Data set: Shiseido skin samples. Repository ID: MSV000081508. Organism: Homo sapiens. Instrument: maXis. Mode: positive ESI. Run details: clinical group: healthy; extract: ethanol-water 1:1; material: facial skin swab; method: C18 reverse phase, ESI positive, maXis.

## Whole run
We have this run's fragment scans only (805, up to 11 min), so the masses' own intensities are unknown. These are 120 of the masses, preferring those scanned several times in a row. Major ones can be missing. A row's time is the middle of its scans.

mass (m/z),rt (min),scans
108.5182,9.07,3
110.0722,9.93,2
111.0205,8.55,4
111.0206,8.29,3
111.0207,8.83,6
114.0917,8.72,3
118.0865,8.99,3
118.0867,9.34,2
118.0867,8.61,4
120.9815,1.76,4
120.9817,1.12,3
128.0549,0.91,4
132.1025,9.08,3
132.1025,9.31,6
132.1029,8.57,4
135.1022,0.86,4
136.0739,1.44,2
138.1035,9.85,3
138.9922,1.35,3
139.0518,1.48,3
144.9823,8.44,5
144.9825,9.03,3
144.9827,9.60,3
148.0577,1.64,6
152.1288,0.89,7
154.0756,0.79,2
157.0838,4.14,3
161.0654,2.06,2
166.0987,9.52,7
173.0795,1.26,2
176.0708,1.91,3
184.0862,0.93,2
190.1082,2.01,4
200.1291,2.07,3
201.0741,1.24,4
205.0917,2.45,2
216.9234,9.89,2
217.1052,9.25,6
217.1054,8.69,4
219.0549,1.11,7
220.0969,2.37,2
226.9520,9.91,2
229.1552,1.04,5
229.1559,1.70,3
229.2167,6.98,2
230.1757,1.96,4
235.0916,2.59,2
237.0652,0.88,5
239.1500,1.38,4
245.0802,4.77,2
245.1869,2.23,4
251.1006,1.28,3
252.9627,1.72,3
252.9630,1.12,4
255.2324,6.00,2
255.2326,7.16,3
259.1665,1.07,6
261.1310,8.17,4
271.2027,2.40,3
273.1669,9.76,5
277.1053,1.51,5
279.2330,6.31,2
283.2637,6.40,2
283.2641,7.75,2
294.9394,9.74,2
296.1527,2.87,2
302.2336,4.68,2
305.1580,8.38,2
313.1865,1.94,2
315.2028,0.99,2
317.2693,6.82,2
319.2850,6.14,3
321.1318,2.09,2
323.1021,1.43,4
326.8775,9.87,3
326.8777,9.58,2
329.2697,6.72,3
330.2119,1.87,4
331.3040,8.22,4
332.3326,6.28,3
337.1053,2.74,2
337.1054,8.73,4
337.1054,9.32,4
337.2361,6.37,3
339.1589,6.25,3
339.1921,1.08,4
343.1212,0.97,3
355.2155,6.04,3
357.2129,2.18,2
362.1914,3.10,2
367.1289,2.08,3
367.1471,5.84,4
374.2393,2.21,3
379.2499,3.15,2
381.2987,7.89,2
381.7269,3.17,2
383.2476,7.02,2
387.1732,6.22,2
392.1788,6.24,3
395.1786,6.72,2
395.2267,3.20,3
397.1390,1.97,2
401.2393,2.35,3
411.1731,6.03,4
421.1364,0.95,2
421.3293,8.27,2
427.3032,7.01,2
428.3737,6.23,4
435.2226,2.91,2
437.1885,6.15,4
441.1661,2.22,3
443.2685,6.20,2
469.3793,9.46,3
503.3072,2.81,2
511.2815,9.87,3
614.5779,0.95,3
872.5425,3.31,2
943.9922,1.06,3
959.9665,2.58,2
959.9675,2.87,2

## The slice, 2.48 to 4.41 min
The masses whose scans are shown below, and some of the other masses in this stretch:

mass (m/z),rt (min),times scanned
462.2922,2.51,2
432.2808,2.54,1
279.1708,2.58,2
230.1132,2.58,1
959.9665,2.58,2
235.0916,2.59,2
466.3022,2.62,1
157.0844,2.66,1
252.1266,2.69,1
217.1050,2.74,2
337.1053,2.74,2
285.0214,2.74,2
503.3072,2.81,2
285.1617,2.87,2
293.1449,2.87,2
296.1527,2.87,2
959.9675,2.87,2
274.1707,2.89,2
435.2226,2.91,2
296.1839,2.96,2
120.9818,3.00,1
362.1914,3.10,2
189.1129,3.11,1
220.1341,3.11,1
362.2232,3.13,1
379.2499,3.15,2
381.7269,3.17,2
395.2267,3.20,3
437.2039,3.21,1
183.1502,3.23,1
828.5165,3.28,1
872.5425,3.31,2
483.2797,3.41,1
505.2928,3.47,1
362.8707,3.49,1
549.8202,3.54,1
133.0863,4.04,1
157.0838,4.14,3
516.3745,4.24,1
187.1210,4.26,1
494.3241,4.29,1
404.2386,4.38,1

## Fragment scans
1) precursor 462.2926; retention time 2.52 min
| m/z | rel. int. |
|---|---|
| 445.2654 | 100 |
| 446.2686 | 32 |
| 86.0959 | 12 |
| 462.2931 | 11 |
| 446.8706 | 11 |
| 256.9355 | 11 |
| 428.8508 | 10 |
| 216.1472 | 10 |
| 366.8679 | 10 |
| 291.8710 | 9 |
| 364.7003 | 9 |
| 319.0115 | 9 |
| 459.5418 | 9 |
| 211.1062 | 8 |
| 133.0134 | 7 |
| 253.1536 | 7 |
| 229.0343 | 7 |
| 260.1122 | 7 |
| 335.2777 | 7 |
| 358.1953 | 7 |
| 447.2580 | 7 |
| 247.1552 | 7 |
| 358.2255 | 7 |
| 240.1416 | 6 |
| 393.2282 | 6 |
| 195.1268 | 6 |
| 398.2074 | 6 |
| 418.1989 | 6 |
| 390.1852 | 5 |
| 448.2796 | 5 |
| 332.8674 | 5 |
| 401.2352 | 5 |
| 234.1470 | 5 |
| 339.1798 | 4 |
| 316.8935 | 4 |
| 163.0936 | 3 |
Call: C19H44NO11+; most likely C19H40O11 as [M+NH4]+. No structure assigned. Estimated probability 0.91. Likely class: Glycerolipids. A better scan would help confirm this.
Fragment ions: 462.2931 C19H44NO11+ precursor; 445.2654 C19H41O11+; 401.2352 C17H37O10+; 358.2255 C18H32NO6+; 335.2777 C18H39O5+; 247.1552 C12H23O5+; 240.1416 C9H22NO6+; 234.1470 C14H20NO2+; 133.0134 C4H5O5+

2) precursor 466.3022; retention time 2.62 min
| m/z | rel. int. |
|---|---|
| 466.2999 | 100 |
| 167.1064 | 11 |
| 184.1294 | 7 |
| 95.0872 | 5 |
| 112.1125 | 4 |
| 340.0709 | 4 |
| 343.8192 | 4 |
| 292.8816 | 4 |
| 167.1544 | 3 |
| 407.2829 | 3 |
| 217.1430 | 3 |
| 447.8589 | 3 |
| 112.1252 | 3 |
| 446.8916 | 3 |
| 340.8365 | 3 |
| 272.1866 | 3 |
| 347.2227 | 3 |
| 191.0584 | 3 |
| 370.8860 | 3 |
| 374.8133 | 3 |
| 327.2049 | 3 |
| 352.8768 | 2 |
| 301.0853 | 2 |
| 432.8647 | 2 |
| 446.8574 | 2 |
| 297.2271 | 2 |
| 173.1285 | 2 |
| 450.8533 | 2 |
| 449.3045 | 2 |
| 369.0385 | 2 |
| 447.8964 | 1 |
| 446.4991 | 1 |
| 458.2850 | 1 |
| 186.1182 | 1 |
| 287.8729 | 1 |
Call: Small ions: 112.1125 C7H14N+, 95.0872 C7H11+.

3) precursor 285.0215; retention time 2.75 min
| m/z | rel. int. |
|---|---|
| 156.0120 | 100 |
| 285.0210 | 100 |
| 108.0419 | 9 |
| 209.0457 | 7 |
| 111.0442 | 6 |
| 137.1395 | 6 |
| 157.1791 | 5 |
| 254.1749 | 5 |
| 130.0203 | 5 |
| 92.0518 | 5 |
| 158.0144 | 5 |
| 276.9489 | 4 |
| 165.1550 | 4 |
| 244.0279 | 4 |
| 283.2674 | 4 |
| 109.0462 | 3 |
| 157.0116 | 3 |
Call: [M+H]+ of C10H9ClN4O2S; probably Sulfaclozine, Nc1ccc(S(=O)(=O)Nc2cncc(Cl)n2)cc1 or a near isomer. Estimated probability 0.88. Likely class: Benzene and substituted derivatives.
Fragment ions: 285.0210 C10H10ClN4O2S+ precursor; 209.0457 C10H10ClN2O+; 156.0120 C6H6NO2S+

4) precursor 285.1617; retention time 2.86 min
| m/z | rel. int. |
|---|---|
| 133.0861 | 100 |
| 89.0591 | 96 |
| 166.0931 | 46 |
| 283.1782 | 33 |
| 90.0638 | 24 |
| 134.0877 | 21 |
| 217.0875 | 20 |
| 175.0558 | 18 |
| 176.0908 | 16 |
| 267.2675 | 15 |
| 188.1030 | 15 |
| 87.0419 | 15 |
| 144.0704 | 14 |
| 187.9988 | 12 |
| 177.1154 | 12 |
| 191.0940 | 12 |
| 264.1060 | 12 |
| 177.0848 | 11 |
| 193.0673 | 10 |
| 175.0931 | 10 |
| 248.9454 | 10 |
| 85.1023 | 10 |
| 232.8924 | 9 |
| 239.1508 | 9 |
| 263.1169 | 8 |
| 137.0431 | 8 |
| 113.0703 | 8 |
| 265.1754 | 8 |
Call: Small ions: 89.0591 C4H9O2+, 85.1023 C6H13+.

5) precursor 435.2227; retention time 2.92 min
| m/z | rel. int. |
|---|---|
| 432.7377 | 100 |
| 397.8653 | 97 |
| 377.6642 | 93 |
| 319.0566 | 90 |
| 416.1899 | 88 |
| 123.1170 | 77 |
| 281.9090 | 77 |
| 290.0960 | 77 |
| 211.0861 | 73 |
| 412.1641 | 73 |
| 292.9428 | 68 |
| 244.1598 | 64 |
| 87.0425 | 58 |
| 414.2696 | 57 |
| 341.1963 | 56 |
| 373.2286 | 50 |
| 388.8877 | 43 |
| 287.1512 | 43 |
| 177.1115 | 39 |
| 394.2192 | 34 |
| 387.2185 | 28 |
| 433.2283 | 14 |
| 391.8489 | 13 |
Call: Precursor loses CH4S to 387.2185. Small ions: 87.0425 C4H7O2+.

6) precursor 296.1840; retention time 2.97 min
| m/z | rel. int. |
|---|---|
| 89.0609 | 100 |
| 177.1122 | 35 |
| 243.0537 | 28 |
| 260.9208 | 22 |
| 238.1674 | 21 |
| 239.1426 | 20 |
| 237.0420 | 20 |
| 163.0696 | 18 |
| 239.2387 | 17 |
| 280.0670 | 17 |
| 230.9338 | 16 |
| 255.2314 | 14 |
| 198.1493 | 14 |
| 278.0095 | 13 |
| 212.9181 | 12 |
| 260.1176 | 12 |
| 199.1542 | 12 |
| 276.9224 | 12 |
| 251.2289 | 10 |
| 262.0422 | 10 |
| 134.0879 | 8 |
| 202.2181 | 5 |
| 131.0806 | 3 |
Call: Tentative composition C16H26NO4+. A better scan would help confirm this. Some main peaks are unassigned, so the spectrum may be mixed.

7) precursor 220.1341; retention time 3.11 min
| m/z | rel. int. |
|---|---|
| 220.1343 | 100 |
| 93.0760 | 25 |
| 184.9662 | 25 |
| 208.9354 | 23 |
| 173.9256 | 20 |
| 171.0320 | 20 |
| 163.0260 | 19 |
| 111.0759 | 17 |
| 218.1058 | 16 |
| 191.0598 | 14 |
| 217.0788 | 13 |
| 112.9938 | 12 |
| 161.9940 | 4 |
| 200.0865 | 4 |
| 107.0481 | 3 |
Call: Tentative composition C13H18NO2+. A better scan would help confirm this. Some main peaks are unassigned, so the spectrum may be mixed.

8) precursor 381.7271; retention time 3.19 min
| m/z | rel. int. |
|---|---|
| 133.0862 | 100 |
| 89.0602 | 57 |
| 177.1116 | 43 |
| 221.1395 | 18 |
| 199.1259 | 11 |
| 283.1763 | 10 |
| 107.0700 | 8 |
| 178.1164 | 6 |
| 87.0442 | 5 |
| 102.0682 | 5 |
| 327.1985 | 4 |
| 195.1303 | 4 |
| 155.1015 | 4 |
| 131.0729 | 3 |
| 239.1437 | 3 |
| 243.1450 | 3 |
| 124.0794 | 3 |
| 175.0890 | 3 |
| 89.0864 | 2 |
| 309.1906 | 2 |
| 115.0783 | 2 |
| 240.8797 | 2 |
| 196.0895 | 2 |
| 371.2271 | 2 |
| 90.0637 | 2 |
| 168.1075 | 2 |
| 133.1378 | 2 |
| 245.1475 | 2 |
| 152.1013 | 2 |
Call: Small ions: 107.0700 C4H11O3+, 89.0602 C4H9O2+.

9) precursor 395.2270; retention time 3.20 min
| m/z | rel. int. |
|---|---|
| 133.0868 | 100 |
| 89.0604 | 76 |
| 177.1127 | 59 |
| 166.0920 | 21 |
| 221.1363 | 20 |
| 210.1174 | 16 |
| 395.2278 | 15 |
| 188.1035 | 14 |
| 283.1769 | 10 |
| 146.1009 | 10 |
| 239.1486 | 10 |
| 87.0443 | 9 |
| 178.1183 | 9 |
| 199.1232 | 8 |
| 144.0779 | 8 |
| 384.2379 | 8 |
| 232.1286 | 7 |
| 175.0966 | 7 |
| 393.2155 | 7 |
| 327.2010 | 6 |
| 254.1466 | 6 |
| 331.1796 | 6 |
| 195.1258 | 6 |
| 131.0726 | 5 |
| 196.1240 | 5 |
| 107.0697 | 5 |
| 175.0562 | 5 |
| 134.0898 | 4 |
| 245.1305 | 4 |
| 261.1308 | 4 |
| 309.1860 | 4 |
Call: Small ions: 107.0697 C4H11O3+, 89.0604 C4H9O2+, 87.0443 C4H7O2+.

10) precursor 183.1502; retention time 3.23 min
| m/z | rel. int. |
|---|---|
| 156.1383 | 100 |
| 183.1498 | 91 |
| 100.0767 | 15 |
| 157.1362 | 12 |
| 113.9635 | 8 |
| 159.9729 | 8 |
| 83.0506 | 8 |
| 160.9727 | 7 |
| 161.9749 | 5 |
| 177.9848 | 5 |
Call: C10H19N2O+; most likely C10H18N2O as [M+H]+. No structure assigned. Estimated probability 0.96.
Fragment ions: 183.1498 C10H19N2O+ precursor; 156.1383 C9H18NO+; 100.0767 C5H10NO+; 83.0506 C5H7O+

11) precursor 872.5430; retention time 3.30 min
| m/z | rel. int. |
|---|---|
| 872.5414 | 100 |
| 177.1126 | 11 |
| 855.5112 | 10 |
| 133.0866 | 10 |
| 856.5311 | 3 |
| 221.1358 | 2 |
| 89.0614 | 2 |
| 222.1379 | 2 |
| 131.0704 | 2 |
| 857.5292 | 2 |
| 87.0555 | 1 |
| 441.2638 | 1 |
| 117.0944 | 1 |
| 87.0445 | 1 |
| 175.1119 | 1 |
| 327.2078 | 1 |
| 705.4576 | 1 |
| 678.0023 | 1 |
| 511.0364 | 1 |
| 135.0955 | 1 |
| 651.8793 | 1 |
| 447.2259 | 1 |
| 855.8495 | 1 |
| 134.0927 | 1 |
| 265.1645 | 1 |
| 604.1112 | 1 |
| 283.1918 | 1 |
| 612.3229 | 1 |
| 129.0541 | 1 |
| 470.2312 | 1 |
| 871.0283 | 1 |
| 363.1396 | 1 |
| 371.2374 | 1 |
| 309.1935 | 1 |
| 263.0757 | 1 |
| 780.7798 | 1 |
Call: [M+NH4]+ of C38H78O20; best candidate, uncertain: OCCOCCOCCOCCOCCOCCOCCOCCOCCOCCOCCOCCOCCOCCOCCOCCOCCOCCOCCO. Estimated probability 0.62.
Fragment ions: 872.5414 C38H82NO20+ precursor; 855.5112 C38H79O20+; 705.4576 C33H69O15+; 470.2312 C30H32NO4+; 447.2259 C21H35O10+; 441.2638 C27H37O5+; 371.2374 C27H31O+; 363.1396 C26H19O2+; 327.2078 C25H27+; 283.1918 C16H27O4+; 265.1645 C12H25O6+; 263.0757 C10H15O8+; 177.1126 C8H17O4+; 175.1119 C12H15O+; 133.0866 C6H13O3+; 131.0704 C6H11O3+; 129.0541 C6H9O3+; 89.0614 C4H9O2+; 87.0445 C4H7O2+
Structure candidates for C38H78O20 [M+NH4]+, most likely first: OCCOCCOCCOCCOCCOCCOCCOCCOCCOCCOCCOCCOCCOCCOCCOCCOCCOCCOCCO (0.62); none of these (0.38)

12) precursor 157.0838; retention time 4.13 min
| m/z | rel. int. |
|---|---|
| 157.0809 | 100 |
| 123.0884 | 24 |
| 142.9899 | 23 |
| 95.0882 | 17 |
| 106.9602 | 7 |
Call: Likely inorganic or metal-containing ion. A better scan would help confirm this. Estimated probability 0.68.

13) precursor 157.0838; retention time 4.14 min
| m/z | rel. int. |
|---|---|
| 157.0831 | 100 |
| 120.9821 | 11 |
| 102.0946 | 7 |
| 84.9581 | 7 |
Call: Likely inorganic or metal-containing ion. A better scan would help confirm this. Estimated probability 0.55.

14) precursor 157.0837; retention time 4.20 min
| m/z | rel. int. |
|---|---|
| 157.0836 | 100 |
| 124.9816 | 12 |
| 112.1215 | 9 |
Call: Tentative composition C6H14NaO3+. A better scan would help confirm this.

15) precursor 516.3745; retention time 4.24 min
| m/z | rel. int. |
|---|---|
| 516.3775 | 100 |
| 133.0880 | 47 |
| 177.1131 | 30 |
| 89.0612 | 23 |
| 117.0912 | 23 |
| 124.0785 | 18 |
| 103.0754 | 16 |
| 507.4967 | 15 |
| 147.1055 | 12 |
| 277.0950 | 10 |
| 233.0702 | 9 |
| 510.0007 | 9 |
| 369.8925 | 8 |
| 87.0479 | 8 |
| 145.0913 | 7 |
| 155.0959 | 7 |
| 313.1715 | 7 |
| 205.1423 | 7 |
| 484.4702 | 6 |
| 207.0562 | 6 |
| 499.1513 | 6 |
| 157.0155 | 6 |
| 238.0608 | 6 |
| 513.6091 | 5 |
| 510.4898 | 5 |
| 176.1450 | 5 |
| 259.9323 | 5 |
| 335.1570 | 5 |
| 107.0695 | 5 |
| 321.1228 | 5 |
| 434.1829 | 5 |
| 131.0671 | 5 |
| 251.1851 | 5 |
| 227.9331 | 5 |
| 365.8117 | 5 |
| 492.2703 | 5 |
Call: Tentative composition C24H54NO10+. The call may need more than this one scan. Estimated probability 0.52.
Fragment ions: 516.3775 C24H54NO10+ precursor; 251.1851 C12H27O5+; 205.1423 C10H21O4+; 177.1131 C8H17O4+; 176.1450 C12H18N+; 117.0912 C6H13O2+; 107.0695 C4H11O3+; 103.0754 C5H11O2+; 89.0612 C4H9O2+

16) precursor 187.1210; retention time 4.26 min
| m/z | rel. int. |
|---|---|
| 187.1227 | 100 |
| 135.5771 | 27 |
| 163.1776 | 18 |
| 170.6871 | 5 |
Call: The ion is C10H16N2Na+. This ion alone may not settle the call.

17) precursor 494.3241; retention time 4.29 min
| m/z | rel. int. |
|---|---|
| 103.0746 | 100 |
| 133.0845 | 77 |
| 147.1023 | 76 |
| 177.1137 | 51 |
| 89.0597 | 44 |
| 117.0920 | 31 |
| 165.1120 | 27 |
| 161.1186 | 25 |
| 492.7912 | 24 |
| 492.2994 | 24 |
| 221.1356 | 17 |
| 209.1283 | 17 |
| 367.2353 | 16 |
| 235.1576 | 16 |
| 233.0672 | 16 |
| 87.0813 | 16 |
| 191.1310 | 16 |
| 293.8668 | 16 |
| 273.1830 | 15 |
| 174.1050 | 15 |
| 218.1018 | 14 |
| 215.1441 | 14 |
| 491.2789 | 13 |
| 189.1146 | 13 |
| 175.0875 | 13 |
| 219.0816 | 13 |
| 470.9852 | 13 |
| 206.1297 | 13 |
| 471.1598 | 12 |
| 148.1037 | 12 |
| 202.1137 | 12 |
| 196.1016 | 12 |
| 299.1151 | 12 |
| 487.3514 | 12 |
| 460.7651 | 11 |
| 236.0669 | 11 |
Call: Small ions: 89.0597 C4H9O2+. Candidate ion formulas, none certain: C24H49NO7P+, score 0.37.

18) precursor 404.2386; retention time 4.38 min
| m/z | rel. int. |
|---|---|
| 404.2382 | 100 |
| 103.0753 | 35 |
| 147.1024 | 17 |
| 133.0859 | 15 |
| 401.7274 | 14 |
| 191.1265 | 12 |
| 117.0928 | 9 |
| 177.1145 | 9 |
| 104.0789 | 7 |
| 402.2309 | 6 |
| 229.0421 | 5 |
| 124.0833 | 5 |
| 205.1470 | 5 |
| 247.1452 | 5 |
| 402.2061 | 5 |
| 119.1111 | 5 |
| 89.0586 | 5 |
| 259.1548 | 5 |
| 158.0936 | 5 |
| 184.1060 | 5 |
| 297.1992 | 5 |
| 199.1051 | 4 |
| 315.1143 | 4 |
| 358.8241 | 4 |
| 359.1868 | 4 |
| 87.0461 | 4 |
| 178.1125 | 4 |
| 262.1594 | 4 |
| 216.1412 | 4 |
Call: Small ions: 117.0928 C6H13O2+, 89.0586 C4H9O2+.

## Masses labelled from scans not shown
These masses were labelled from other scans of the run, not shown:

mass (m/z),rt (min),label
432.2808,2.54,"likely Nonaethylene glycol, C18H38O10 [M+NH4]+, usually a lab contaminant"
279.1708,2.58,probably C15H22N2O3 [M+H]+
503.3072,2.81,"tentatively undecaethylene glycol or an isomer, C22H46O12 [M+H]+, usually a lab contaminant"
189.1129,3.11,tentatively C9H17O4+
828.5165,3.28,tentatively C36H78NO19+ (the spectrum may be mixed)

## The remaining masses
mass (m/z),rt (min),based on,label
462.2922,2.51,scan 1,probably C19H40O11 [M+NH4]+
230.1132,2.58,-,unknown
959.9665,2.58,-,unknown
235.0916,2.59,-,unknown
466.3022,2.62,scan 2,unknown
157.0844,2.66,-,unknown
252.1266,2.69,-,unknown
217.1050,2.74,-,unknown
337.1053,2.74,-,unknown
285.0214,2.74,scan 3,"likely Sulfaclozine or an isomer, C10H9ClN4O2S [M+H]+, often an added standard"
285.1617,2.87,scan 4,unknown
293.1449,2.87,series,"probably an ethoxylated polymer, in a series with steps of C2H4O"
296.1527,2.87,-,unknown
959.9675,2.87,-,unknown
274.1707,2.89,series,"probably an ethoxylated polymer, in a series with steps of C2H4O"
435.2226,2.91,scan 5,unknown
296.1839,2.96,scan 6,"tentatively C16H26NO4+ (the spectrum may be mixed), in a PEG-type series, so probably a contaminant"
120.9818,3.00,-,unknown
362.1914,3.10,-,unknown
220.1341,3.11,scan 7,tentatively C13H18NO2+ (the spectrum may be mixed)
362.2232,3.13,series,"probably an ethoxylated polymer, in a series with steps of C2H4O"
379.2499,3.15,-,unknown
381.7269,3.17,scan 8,unknown
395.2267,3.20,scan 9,unknown
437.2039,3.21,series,"probably an ethoxylated polymer, in a series with steps of C2H4O"
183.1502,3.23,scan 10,probably C10H18N2O [M+H]+
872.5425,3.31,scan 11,"tentatively OCCOCCOCCOCCOCCOCCOCCOCCOCCOCCOCCOCCOCCOCCOCCOCCOCCOCCOCCO, C38H78O20 [M+NH4]+, usually a lab contaminant"
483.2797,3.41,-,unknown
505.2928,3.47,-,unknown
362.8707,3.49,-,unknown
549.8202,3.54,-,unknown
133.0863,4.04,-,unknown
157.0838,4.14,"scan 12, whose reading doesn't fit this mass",unknown
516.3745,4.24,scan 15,tentatively C24H54NO10+
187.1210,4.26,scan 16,probably C10H16N2Na+
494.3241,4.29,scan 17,unknown
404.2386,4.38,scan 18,unknown